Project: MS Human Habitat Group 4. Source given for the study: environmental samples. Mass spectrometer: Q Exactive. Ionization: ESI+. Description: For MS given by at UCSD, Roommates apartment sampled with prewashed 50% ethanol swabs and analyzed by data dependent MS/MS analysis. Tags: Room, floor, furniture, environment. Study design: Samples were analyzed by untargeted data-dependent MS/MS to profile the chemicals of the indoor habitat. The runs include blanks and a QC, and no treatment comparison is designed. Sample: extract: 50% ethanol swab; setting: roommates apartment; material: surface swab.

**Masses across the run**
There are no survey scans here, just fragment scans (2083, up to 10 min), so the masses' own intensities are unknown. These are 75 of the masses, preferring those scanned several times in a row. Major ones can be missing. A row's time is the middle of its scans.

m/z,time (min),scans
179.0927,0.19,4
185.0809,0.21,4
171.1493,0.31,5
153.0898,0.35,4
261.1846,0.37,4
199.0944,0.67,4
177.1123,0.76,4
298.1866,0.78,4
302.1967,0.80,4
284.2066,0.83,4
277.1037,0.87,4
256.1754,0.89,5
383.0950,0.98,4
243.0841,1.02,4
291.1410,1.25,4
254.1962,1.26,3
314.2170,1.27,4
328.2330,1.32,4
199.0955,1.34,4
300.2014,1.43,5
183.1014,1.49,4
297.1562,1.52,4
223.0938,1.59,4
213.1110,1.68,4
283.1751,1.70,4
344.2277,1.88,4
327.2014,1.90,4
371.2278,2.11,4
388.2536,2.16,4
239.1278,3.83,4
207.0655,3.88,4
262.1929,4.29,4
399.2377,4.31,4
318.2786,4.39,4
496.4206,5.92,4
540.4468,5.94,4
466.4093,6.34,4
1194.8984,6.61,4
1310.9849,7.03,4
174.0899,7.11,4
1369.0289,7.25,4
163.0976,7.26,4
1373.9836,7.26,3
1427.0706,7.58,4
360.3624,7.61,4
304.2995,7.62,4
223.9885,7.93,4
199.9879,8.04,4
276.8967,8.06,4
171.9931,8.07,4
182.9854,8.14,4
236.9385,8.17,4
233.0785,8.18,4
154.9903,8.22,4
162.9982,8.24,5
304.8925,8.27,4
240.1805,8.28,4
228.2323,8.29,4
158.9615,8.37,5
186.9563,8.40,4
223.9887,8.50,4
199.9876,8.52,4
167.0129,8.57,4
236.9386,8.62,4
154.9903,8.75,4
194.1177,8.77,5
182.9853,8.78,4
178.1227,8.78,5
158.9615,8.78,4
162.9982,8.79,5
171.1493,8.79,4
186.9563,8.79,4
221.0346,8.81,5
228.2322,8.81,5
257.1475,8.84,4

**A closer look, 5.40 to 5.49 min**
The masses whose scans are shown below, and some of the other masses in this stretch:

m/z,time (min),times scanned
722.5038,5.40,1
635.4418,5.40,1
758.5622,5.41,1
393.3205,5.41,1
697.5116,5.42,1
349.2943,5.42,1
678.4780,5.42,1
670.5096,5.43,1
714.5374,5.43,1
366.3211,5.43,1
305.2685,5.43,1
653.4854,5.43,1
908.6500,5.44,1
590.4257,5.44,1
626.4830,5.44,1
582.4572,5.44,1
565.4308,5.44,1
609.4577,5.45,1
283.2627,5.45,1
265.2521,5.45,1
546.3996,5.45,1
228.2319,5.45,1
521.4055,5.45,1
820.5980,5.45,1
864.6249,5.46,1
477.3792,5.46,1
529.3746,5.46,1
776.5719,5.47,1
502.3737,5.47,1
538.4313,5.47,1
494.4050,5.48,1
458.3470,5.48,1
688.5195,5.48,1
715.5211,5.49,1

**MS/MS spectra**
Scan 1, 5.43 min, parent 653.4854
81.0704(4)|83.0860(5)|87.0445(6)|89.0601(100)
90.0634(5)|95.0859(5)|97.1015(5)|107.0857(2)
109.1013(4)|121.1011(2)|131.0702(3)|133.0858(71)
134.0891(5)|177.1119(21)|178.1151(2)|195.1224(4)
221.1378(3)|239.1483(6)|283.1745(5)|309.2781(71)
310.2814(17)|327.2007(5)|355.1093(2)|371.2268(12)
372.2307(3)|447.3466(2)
Tentative composition C34H69O11+. This ion alone may not settle the call. (p = 0.62).
Peak assignments:
  371.2268 C16H35O9+
  327.2007 C14H31O8+
  309.2781 C20H37O2+
  283.1745 C12H27O7+
  239.1483 C10H23O6+
  177.1119 C8H17O4+
  97.1015 C7H13+
  95.0859 C7H11+
  89.0601 C4H9O2+
  87.0445 C4H7O2+
  83.0860 C6H11+

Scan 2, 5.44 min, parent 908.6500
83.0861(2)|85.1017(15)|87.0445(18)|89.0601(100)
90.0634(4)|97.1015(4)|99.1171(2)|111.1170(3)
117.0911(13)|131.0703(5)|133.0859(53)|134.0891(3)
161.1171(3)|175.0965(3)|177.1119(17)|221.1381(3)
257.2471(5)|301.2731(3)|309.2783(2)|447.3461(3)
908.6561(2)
C44H94NO17+; most likely C44H90O17 as [M+NH4]+. No structure assigned. (p = 0.95). Likely class: Organooxygen compounds.
Peak assignments:
  908.6561 C44H94NO17+ precursor
  257.2471 C16H33O2+
  177.1119 C8H17O4+
  131.0703 C6H11O3+
  117.0911 C6H13O2+
  97.1015 C7H13+
  89.0601 C4H9O2+
  87.0445 C4H7O2+
  85.1017 C6H13+

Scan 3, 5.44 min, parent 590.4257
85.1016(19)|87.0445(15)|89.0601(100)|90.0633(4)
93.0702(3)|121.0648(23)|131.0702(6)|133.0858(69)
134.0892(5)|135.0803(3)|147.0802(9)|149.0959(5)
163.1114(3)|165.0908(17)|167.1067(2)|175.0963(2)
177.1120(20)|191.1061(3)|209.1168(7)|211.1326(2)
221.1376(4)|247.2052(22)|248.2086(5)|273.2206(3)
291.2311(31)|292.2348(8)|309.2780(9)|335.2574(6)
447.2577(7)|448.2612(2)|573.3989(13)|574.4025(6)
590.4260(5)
Tentatively CCCCCCCCCc1ccc(OCCOCCOCCOCCOCCOCCOCCOCCO)cc1 or a related isomer (C31H56O9, [M+NH4]+). (p = 0.52).
Structure candidates for C31H56O9 [M+NH4]+, most likely first:
  30% CCCCCCCCCc1ccc(OCCOCCOCCOCCOCCOCCOCCOCCO)cc1
  20% CCCCCCC(C)(C)c1ccc(OCCOCCOCCOCCOCCOCCOCCOCCO)cc1
  50% something else
Peak assignments:
  590.4260 C31H60NO9+ precursor
  573.3989 C31H57O9+ loss of NH3
  447.2577 C22H39O9+
  309.2780 C20H37O2+
  291.2311 C19H31O2+
  247.2052 C17H27O+
  209.1168 C12H17O3+
  165.0908 C10H13O2+
  149.0959 C10H13O+
  147.0802 C10H11O+
  131.0702 C6H11O3+
  121.0648 C8H9O+
  87.0445 C4H7O2+
  85.1016 C6H13+

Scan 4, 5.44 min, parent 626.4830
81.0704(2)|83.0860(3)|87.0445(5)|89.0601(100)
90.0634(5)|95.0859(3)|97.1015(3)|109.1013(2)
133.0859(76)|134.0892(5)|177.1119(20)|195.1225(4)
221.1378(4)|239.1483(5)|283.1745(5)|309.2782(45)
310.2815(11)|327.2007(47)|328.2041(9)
Tentative composition C32H68NO10+. (p = 0.60).
Peak assignments:
  327.2007 C14H31O8+
  309.2782 C20H37O2+
  283.1745 C12H27O7+
  239.1483 C10H23O6+
  195.1225 C8H19O5+
  177.1119 C8H17O4+
  89.0601 C4H9O2+
  87.0445 C4H7O2+

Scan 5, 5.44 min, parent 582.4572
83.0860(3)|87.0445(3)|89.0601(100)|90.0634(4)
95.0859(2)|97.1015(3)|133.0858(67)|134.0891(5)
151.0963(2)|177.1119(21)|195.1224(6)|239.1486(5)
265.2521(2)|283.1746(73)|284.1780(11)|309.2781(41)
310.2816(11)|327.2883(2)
C30H64NO9+; most likely C30H60O9 as [M+NH4]+. No structure assigned. (p = 0.89).
Peak assignments:
  309.2781 C20H37O2+
  283.1746 C12H27O7+
  239.1486 C10H23O6+
  195.1224 C8H19O5+
  177.1119 C8H17O4+
  89.0601 C4H9O2+

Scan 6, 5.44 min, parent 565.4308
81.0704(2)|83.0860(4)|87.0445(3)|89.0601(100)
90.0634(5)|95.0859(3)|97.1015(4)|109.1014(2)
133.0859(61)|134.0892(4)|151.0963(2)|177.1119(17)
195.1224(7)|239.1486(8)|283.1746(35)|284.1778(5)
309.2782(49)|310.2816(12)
Appears at about the same time as scan 5, and together they fit one molecule, C30H60O9, as [M+NH4]+ there and [M+H]+ here. So this ion is probably C30H61O9+.
Structure candidates for C30H60O9 [M+H]+, most likely first:
  16% CCCCCCC(O)CCCCCCCCCCC(=O)OCCOCCOCCOCCOCCOCCO (in silico)
  84% something else
Peak assignments:
  309.2782 C20H37O2+
  283.1746 C12H27O7+
  239.1486 C10H23O6+
  195.1224 C8H19O5+
  177.1119 C8H17O4+
  89.0601 C4H9O2+

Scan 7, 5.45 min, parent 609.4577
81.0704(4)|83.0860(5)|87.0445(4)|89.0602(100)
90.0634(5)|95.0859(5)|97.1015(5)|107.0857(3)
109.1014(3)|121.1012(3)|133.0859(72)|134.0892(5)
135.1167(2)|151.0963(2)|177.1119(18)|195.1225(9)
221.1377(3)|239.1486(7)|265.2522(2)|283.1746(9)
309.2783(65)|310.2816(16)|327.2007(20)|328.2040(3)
Ion formula C32H65O10+; adduct and structure open. This ion alone may not settle the call. (p = 0.93).
Peak assignments:
  327.2007 C14H31O8+
  309.2783 C20H37O2+
  283.1746 C12H27O7+
  239.1486 C10H23O6+
  195.1225 C8H19O5+
  177.1119 C8H17O4+
  97.1015 C7H13+
  95.0859 C7H11+
  89.0602 C4H9O2+
  87.0445 C4H7O2+
  83.0860 C6H11+

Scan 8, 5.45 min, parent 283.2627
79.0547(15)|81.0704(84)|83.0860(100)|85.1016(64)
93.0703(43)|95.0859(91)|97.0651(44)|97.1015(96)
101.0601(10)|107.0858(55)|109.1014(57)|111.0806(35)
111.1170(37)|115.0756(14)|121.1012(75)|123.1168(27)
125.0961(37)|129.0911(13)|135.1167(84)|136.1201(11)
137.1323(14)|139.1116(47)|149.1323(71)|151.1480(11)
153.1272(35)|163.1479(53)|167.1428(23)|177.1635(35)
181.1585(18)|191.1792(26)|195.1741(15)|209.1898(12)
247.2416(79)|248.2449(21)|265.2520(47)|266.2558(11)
Ion formula C18H35O2+; adduct and structure open. (p = 1.00).
Peak assignments:
  265.2520 C18H33O+ loss of H2O
  247.2416 C18H31+ loss of 2 H2O
  209.1898 C14H25O+ loss of C4H10O
  195.1741 C13H23O+ loss of C5H12O
  181.1585 C12H21O+
  167.1428 C11H19O+
  153.1272 C10H17O+
  151.1480 C11H19+
  149.1323 C11H17+
  139.1116 C9H15O+
  137.1323 C10H17+
  135.1167 C10H15+
  129.0911 C7H13O2+
  125.0961 C8H13O+
  123.1168 C9H15+
  121.1012 C9H13+
  115.0756 C6H11O2+
  111.1170 C8H15+
  111.0806 C7H11O+
  109.1014 C8H13+
  107.0858 C8H11+
  101.0601 C5H9O2+
  97.1015 C7H13+
  97.0651 C6H9O+
  95.0859 C7H11+
  93.0703 C7H9+
  85.1016 C6H13+
  83.0860 C6H11+
  81.0704 C6H9+
  79.0547 C6H7+

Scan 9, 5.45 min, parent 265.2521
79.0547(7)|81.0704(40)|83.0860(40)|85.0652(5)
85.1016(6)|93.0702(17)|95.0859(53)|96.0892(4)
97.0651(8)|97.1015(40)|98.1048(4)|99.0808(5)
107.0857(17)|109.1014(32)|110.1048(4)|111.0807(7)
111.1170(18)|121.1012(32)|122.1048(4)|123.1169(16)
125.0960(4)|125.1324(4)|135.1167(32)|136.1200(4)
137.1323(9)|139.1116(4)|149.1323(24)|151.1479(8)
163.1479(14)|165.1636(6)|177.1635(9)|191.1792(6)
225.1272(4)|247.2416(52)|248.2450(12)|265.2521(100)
Ion formula C18H33O+; adduct and structure open. (p = 1.00).
Peak assignments:
  265.2521 C18H33O+ precursor
  247.2416 C18H31+ loss of H2O
  191.1792 C14H23+ loss of C4H10O
  177.1635 C13H21+ loss of C5H12O
  165.1636 C12H21+
  163.1479 C12H19+
  151.1479 C11H19+
  149.1323 C11H17+
  139.1116 C9H15O+
  137.1323 C10H17+
  135.1167 C10H15+
  125.1324 C9H17+
  125.0960 C8H13O+
  123.1169 C9H15+
  121.1012 C9H13+
  111.1170 C8H15+
  111.0807 C7H11O+
  109.1014 C8H13+
  107.0857 C8H11+
  99.0808 C6H11O+
  97.1015 C7H13+
  97.0651 C6H9O+
  95.0859 C7H11+
  93.0702 C7H9+
  85.1016 C6H13+
  85.0652 C5H9O+
  83.0860 C6H11+
  81.0704 C6H9+
  79.0547 C6H7+

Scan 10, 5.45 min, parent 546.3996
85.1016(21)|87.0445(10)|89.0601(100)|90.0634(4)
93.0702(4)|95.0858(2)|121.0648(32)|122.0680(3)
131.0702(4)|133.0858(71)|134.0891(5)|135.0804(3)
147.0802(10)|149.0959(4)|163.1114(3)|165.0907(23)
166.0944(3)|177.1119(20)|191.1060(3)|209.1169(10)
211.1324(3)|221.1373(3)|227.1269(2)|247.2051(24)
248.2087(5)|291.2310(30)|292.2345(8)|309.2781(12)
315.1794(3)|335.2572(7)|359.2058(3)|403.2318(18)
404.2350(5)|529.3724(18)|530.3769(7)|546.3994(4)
Tentatively CCCCCCCCCc1ccc(OCCOCCOCCOCCOCCOCCOCCO)cc1 or a related isomer (C29H52O8, [M+NH4]+). (p = 0.52). Likely class: Benzene and substituted derivatives.
Structure candidates for C29H52O8 [M+NH4]+, most likely first:
  22% CCCCCCCCCc1ccc(OCCOCCOCCOCCOCCOCCOCCO)cc1
  18% CCCCCCC(C)(C)c1ccc(OCCOCCOCCOCCOCCOCCOCCO)cc1
  60% something else
Peak assignments:
  546.3994 C29H56NO8+ precursor
  529.3724 C29H53O8+ loss of NH3
  403.2318 C20H35O8+
  309.2781 C20H37O2+
  291.2310 C19H31O2+
  247.2051 C17H27O+
  209.1169 C12H17O3+
  165.0907 C10H13O2+
  149.0959 C10H13O+
  147.0802 C10H11O+
  121.0648 C8H9O+
  93.0702 C7H9+
  87.0445 C4H7O2+
  85.1016 C6H13+

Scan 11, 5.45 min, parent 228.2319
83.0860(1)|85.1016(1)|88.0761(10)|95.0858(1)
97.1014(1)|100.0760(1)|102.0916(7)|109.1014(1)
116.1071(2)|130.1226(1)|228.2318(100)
Likely Tetradecanamide, CCCCCCCCCCCCCC(N)=O or a close isomer (C14H29NO, [M+H]+). (p = 0.81).
Peak assignments:
  228.2318 C14H30NO+ precursor
  130.1226 C7H16NO+ loss of C7H14
  116.1071 C6H14NO+
  109.1014 C8H13+
  102.0916 C5H12NO+
  100.0760 C5H10NO+
  97.1014 C7H13+
  95.0858 C7H11+
  88.0761 C4H10NO+
  85.1016 C6H13+
  83.0860 C6H11+

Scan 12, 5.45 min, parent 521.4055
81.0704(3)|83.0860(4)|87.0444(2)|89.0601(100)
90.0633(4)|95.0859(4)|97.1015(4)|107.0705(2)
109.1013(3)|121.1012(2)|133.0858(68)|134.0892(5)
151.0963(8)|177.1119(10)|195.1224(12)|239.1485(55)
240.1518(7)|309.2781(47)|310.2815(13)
Tentative composition C28H57O8+. This ion alone may not settle the call. (p = 0.72).
Peak assignments:
  239.1485 C10H23O6+
  195.1224 C8H19O5+
  151.0963 C6H15O4+
  97.1015 C7H13+
  83.0860 C6H11+

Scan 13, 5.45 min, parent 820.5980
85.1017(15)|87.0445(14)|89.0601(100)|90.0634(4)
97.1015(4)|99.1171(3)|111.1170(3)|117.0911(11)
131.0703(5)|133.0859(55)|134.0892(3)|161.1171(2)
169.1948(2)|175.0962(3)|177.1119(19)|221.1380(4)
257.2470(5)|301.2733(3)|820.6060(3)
C40H86NO15+; most likely C40H82O15 as [M+NH4]+. No structure assigned. (p = 0.85).
Peak assignments:
  820.6060 C40H86NO15+ precursor
  257.2470 C16H33O2+
  177.1119 C8H17O4+
  131.0703 C6H11O3+
  117.0911 C6H13O2+
  97.1015 C7H13+
  89.0601 C4H9O2+
  87.0445 C4H7O2+
  85.1017 C6H13+

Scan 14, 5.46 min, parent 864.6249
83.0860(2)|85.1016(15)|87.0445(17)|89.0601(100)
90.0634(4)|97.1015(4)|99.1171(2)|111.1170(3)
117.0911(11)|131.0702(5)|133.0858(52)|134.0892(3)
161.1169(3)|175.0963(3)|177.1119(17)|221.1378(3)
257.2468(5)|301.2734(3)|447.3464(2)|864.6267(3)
C42H90NO16+; most likely C42H86O16 as [M+NH4]+. No structure assigned. (p = 0.92).
Peak assignments:
  864.6267 C42H90NO16+ precursor
  257.2468 C16H33O2+
  177.1119 C8H17O4+
  131.0702 C6H11O3+
  117.0911 C6H13O2+
  89.0601 C4H9O2+
  87.0445 C4H7O2+
  85.1016 C6H13+

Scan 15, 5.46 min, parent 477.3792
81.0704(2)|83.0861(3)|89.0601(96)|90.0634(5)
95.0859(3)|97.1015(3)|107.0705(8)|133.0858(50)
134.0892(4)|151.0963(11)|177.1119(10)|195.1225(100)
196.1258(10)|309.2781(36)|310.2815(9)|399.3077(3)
Tentative composition C26H53O7+. This ion alone may not settle the call. (p = 0.58).
Peak assignments:
  195.1225 C8H19O5+
  151.0963 C6H15O4+
  107.0705 C4H11O3+

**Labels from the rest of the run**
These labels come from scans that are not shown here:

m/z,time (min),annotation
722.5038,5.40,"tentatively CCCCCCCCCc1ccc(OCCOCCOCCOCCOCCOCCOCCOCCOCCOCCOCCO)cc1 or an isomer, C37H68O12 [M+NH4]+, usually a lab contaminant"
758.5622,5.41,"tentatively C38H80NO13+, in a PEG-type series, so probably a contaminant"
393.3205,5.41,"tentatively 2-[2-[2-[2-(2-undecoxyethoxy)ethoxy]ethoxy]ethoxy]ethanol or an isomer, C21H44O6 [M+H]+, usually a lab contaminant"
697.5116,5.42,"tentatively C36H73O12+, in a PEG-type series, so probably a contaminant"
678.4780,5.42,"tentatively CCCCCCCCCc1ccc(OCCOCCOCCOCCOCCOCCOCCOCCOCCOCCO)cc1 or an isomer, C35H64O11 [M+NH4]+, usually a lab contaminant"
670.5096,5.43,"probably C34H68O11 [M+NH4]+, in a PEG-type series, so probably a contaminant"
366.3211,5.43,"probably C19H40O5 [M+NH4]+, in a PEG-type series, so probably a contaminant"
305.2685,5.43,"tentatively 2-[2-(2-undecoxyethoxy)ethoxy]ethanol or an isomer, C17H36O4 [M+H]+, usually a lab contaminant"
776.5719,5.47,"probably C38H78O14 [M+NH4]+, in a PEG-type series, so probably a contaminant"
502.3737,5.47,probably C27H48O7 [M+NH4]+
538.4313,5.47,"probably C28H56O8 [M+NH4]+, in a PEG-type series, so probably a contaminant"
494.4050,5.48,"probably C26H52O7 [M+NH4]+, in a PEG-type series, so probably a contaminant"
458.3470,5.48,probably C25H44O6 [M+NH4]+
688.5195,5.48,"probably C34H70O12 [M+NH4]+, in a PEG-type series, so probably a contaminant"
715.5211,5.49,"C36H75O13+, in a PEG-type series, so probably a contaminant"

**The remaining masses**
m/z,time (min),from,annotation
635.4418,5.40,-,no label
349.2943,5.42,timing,"probably [M+H]+ of the molecule that gives 366.3211 (C19H40O5), in a PEG-type series, so probably a contaminant"
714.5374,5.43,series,"likely an ethoxylated polymer, one of a series 44.026 Da apart in neutral mass"
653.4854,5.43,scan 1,"tentatively C34H69O11+, in a PEG-type series, so probably a contaminant"
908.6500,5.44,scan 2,"probably C44H90O17 [M+NH4]+, in a PEG-type series, so probably a contaminant"
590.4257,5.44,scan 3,"tentatively CCCCCCCCCc1ccc(OCCOCCOCCOCCOCCOCCOCCOCCO)cc1 or an isomer, C31H56O9 [M+NH4]+, usually a lab contaminant"
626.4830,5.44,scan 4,"tentatively C32H68NO10+, in a PEG-type series, so probably a contaminant"
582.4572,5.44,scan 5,"probably C30H60O9 [M+NH4]+, in a PEG-type series, so probably a contaminant"
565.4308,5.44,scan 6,"probably C30H60O9 [M+H]+, in a PEG-type series, so probably a contaminant"
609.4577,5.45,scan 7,"probably C32H65O10+, in a PEG-type series, so probably a contaminant"
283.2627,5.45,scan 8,C18H35O2+
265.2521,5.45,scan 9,C18H33O+
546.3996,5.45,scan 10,"tentatively CCCCCCCCCc1ccc(OCCOCCOCCOCCOCCOCCOCCO)cc1 or an isomer, C29H52O8 [M+NH4]+, usually a lab contaminant"
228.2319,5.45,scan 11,"likely Tetradecanamide or an isomer, C14H29NO [M+H]+, usually a lab contaminant"
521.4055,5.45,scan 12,"tentatively C28H57O8+, in a PEG-type series, so probably a contaminant"
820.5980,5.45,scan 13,"probably C40H82O15 [M+NH4]+, in a PEG-type series, so probably a contaminant"
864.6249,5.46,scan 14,"probably C42H86O16 [M+NH4]+, in a PEG-type series, so probably a contaminant"
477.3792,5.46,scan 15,"tentatively C26H53O7+, in a PEG-type series, so probably a contaminant"
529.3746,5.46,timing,"probably [M+H]+ of the molecule that gives 546.3996 (tentatively CCCCCCCCCc1ccc(OCCOCCOCCOCCOCCOCCOCCO)cc1 or an isomer), usually a lab contaminant"

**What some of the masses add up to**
- At 5.43 min, 2 masses probably come from one molecule, C19H40O5, in a PEG-type series, so probably a contaminant: 366.3211 [M+NH4]+ and 349.2943 [M+H]+.
- At 5.45 min, 2 masses probably come from one molecule, tentatively CCCCCCCCCc1ccc(OCCOCCOCCOCCOCCOCCOCCO)cc1 or an isomer (C29H52O8), usually a lab contaminant: 546.3996 [M+NH4]+ and 529.3746 [M+H]+.